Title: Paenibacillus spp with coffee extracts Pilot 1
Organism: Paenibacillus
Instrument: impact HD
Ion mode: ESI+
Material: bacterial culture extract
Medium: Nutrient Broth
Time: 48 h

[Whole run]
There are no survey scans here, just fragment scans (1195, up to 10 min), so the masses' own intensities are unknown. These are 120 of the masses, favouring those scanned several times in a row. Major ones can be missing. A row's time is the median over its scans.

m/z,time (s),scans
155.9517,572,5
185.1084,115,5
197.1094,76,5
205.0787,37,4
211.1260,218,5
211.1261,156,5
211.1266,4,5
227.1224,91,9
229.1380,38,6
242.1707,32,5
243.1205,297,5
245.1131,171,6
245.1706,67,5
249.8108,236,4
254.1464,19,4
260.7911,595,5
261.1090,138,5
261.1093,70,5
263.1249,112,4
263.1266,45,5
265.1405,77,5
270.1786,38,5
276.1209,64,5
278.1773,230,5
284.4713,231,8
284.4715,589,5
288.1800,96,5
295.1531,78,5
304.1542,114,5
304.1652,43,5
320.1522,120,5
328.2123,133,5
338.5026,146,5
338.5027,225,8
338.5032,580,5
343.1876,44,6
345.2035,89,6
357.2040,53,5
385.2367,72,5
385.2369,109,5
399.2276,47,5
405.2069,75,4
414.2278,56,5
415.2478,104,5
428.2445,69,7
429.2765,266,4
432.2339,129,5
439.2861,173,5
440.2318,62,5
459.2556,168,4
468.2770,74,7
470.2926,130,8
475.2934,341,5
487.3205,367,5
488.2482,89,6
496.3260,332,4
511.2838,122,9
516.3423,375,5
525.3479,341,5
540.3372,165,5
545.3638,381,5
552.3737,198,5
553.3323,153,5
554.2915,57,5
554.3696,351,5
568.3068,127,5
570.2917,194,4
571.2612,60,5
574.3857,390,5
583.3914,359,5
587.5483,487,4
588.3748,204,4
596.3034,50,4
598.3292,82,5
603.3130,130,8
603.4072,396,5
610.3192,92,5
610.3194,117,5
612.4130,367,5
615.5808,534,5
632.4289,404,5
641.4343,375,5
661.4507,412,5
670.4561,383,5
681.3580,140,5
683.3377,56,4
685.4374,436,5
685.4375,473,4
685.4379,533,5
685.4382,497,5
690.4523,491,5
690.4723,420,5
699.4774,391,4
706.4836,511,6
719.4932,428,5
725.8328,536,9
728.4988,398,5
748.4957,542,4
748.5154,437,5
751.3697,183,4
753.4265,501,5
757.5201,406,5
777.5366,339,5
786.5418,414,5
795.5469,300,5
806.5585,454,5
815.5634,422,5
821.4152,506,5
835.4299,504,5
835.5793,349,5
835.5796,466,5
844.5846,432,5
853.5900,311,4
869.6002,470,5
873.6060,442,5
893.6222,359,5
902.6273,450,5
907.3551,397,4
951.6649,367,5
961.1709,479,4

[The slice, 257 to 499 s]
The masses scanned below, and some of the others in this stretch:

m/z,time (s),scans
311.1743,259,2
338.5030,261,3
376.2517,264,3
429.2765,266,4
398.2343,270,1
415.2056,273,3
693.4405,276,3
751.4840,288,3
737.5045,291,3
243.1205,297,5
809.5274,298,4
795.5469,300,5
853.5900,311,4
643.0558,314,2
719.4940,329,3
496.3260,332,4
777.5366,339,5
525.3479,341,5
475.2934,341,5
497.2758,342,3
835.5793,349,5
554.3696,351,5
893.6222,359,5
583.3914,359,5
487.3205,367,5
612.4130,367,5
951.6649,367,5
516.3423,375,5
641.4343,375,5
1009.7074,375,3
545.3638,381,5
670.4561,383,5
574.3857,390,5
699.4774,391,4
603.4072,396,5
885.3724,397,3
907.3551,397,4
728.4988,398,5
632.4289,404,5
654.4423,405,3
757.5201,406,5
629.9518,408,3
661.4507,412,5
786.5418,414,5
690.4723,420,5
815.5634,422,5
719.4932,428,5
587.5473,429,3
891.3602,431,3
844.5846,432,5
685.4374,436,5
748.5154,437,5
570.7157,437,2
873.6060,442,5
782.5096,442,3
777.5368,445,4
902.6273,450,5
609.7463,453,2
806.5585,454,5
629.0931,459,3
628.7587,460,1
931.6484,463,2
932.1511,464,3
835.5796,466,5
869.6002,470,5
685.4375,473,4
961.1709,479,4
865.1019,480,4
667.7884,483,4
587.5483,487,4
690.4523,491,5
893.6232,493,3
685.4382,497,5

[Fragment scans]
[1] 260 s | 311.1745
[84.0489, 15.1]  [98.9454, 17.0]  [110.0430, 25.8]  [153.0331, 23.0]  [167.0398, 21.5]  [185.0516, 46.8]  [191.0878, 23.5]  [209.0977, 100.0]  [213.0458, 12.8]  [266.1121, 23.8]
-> No formula scored well. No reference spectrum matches.

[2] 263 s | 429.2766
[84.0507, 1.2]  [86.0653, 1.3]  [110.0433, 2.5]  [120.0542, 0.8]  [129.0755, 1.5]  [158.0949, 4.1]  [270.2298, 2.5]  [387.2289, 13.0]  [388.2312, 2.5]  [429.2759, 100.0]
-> Best ion formula, uncertain: C25H37N2O4+.
Peak assignments:
  387.2289 = C22H31N2O4+
  429.2759 = precursor

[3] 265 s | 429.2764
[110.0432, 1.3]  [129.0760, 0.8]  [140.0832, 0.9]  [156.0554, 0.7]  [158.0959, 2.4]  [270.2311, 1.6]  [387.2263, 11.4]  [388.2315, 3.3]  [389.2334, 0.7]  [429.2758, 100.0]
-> Best ion formula, uncertain: C25H37N2O4+.
Peak assignments:
  158.0959 = C11H12N+
  387.2263 = C22H31N2O4+
  429.2758 = precursor

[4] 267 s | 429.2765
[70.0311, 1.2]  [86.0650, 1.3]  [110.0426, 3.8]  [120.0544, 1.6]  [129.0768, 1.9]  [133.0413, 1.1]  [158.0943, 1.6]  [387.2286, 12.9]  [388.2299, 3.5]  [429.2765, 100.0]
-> Best ion formula, uncertain: C25H37N2O4+.
Peak assignments:
  387.2286 = C22H31N2O4+
  429.2765 = precursor

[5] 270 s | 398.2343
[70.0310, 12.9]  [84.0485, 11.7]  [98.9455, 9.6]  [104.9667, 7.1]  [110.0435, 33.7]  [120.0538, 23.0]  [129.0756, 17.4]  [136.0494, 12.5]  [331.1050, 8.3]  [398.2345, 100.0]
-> Best ion formula, uncertain: C24H32NO4+. This scan alone may not settle the call.

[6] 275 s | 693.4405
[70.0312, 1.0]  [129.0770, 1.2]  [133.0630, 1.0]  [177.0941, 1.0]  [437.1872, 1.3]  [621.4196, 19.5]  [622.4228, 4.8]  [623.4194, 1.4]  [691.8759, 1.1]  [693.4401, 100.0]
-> Tentatively CCCCCCCCCCOCCOCCOCCOCCOCCOCCOCCOCCOCCOCCOCCC(=O)O or a related isomer (C33H66O13, [M+Na]+).

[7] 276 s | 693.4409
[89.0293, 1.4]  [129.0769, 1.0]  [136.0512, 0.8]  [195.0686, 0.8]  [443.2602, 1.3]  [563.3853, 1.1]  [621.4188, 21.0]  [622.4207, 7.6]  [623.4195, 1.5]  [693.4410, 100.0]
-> Best ion formula, uncertain: C33H66NaO13+.
Peak assignments:
  443.2602 = C21H40NaO8+
  693.4410 = precursor
Chance of each structure for C33H66O13 [M+Na]+:
  CC(O)COC(C)COC(C)COC(C)COC(C)COC(C)COC(C)COC(C)COC(C)COC(C)COCCC(=O)O: 0.49
  none of these: 0.51

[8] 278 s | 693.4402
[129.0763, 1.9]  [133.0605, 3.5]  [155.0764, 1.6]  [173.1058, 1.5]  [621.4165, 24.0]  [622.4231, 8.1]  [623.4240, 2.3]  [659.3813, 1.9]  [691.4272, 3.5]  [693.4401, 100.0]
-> Tentatively CCCCCCCCCCOCCOCCOCCOCCOCCOCCOCCOCCOCCOCCOCCC(=O)O or a related isomer (C33H66O13, [M+Na]+).
Peak assignments:
  621.4165 = C30H62NaO11+
  693.4401 = precursor

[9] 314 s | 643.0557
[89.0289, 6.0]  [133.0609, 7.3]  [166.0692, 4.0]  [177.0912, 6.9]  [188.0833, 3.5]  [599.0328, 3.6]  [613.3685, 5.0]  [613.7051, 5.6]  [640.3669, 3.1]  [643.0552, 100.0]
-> No formula scored well. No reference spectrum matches.

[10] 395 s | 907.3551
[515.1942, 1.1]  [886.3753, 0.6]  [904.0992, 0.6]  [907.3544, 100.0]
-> Best ion formula, uncertain: C42H60NaO20+. This scan alone may not settle the call.

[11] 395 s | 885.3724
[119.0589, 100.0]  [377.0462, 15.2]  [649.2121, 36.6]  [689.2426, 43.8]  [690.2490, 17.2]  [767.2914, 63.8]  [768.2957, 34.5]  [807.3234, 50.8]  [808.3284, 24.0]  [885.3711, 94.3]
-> Best ion formula, uncertain: C42H61O20+. Another ion of the same compound would help confirm this.

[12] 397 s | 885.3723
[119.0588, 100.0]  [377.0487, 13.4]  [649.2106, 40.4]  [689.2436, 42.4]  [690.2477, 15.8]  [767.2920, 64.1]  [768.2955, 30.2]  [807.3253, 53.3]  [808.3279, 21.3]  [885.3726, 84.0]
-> Best ion formula, uncertain: C42H61O20+. Another ion of the same compound would help confirm this.

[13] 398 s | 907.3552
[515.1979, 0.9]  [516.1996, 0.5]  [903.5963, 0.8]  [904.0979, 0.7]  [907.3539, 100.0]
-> Best ion formula, uncertain: C42H60NaO20+. This scan alone may not settle the call.

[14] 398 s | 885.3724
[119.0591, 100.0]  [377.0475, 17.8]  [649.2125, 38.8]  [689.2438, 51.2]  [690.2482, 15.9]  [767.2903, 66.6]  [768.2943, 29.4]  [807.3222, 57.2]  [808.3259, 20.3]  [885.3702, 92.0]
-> Best ion formula, uncertain: C42H61O20+. Another ion of the same compound would help confirm this.

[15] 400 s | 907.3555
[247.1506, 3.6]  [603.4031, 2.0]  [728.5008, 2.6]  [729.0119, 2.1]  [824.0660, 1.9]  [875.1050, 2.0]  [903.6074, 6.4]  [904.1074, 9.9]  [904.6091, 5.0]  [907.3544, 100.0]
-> Best ion formula, uncertain: C42H60NaO20+. This scan alone may not settle the call.

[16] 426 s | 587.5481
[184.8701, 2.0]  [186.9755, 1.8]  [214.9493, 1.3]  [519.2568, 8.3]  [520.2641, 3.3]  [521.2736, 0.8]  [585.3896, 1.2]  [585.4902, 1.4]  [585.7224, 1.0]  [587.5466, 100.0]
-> Reads as inorganic or metal-containing ion. This scan alone may not settle the call.

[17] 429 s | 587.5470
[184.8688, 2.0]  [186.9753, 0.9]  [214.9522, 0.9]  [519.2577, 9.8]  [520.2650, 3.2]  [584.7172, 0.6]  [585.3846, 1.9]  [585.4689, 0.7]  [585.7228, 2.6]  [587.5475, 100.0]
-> Reads as inorganic or metal-containing ion. This scan alone may not settle the call.

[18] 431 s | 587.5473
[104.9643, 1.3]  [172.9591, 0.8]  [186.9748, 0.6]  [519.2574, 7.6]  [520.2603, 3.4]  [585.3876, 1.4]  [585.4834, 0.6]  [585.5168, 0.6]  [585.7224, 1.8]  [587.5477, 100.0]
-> Reads as inorganic or metal-containing ion. This scan alone may not settle the call.

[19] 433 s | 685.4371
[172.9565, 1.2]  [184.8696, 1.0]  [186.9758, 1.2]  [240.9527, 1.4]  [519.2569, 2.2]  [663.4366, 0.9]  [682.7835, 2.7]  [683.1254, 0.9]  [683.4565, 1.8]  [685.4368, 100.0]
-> Best ion formula, uncertain: C42H63NaO4P+. Another ion of the same compound would help confirm this.

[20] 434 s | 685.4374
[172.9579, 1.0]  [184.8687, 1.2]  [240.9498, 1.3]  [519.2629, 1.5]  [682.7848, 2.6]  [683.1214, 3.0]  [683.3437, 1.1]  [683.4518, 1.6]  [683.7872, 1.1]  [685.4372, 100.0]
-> Best ion formula, uncertain: C42H63NaO4P+. Another ion of the same compound would help confirm this.

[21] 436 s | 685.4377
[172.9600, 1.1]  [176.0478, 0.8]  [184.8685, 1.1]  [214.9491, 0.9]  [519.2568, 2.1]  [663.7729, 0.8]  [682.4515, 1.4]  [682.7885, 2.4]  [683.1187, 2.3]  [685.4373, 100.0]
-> Best ion formula, uncertain: C42H63NaO4P+. Another ion of the same compound would help confirm this.

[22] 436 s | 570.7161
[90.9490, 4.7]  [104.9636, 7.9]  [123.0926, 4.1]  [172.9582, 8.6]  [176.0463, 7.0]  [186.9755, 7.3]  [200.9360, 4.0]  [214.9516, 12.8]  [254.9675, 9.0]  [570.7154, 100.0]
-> Reads as inorganic or metal-containing ion.

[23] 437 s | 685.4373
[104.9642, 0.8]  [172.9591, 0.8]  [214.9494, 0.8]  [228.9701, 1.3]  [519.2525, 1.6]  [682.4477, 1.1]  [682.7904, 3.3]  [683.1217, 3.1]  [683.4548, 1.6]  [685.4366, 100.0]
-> Best ion formula, uncertain: C42H63NaO4P+. Another ion of the same compound would help confirm this.

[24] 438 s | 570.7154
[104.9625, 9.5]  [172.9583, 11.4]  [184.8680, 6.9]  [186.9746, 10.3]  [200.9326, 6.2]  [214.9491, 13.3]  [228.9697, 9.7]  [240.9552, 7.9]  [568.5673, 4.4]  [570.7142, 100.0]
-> Reads as inorganic or metal-containing ion.

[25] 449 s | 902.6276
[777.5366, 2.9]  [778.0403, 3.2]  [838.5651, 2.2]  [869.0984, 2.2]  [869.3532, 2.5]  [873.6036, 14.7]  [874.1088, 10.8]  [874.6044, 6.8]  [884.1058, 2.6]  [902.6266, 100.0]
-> No formula scored well. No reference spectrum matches.

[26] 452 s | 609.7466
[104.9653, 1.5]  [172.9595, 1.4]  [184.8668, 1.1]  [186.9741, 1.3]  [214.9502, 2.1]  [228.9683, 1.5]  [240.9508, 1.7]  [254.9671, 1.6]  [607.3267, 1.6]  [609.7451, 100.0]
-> Reads as inorganic or metal-containing ion. This scan alone may not settle the call.

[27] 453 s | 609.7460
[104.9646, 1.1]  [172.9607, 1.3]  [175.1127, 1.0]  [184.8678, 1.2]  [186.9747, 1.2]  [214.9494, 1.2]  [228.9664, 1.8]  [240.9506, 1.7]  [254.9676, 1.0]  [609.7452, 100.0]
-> Reads as inorganic or metal-containing ion. This scan alone may not settle the call.

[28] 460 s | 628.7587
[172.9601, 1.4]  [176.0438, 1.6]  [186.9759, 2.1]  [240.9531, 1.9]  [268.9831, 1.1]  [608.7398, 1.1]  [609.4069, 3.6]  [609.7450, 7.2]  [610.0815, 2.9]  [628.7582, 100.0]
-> Reads as inorganic or metal-containing ion.

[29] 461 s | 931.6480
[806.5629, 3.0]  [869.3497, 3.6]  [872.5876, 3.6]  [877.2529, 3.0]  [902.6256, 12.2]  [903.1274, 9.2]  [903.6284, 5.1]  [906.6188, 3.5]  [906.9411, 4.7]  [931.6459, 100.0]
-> No formula scored well. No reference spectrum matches.

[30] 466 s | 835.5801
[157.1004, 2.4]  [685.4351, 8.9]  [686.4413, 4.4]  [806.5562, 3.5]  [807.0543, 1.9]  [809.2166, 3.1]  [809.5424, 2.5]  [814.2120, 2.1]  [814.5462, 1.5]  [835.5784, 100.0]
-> Small ions: 157.1004 C12H13+. No formula scored well. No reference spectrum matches.

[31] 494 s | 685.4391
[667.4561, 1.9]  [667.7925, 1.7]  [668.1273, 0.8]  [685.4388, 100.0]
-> Best ion formula, uncertain: C42H63NaO4P+. Another ion of the same compound would help confirm this.

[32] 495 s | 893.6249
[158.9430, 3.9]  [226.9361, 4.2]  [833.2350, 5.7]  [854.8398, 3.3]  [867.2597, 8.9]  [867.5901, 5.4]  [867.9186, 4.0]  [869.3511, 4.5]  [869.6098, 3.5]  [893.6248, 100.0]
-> No formula scored well. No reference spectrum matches.

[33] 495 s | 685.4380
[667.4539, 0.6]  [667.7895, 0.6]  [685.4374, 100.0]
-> The ion is C42H63NaO4P+. Another ion of the same compound would help confirm this.

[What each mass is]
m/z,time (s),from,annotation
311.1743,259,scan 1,unknown
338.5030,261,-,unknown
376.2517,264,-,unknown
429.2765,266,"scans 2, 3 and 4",tentatively C25H37N2O4+
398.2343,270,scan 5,tentatively C24H32NO4+
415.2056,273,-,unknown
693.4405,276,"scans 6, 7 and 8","tentatively CCCCCCCCCCOCCOCCOCCOCCOCCOCCOCCOCCOCCOCCOCCC(=O)O or an isomer, C33H66O13 [M+Na]+, usually a lab contaminant"
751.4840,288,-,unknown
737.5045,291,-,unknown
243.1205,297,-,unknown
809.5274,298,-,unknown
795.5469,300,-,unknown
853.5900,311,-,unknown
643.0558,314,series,"likely an ethoxylated polymer, one of a series 44.026 Da apart in neutral mass"
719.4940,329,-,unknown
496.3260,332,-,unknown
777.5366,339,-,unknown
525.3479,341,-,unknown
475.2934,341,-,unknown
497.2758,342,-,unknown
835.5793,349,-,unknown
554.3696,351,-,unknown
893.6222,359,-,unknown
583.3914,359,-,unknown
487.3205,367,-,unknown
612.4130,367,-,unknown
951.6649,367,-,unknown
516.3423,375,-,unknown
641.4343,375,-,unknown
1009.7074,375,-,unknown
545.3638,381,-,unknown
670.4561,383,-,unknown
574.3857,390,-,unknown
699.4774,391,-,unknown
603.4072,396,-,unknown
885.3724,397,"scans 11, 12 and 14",tentatively C42H61O20+
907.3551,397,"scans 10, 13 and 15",tentatively C42H60NaO20+
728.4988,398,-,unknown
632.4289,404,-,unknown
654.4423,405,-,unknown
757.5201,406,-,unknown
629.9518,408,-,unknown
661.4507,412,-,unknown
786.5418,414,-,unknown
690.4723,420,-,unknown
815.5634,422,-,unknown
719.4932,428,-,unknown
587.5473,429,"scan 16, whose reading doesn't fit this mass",unknown
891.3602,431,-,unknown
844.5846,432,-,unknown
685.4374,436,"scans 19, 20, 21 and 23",tentatively C42H63NaO4P+
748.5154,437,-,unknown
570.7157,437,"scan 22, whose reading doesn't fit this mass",unknown
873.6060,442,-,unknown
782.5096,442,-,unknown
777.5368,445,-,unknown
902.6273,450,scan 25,unknown
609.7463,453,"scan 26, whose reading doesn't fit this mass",unknown
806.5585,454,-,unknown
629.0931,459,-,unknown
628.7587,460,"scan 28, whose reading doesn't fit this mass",unknown
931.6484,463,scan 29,unknown
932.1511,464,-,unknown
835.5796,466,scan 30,unknown
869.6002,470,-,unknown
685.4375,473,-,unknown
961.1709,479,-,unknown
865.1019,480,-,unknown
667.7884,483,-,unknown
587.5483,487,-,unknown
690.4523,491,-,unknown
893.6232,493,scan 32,unknown
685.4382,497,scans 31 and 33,tentatively C42H63NaO4P+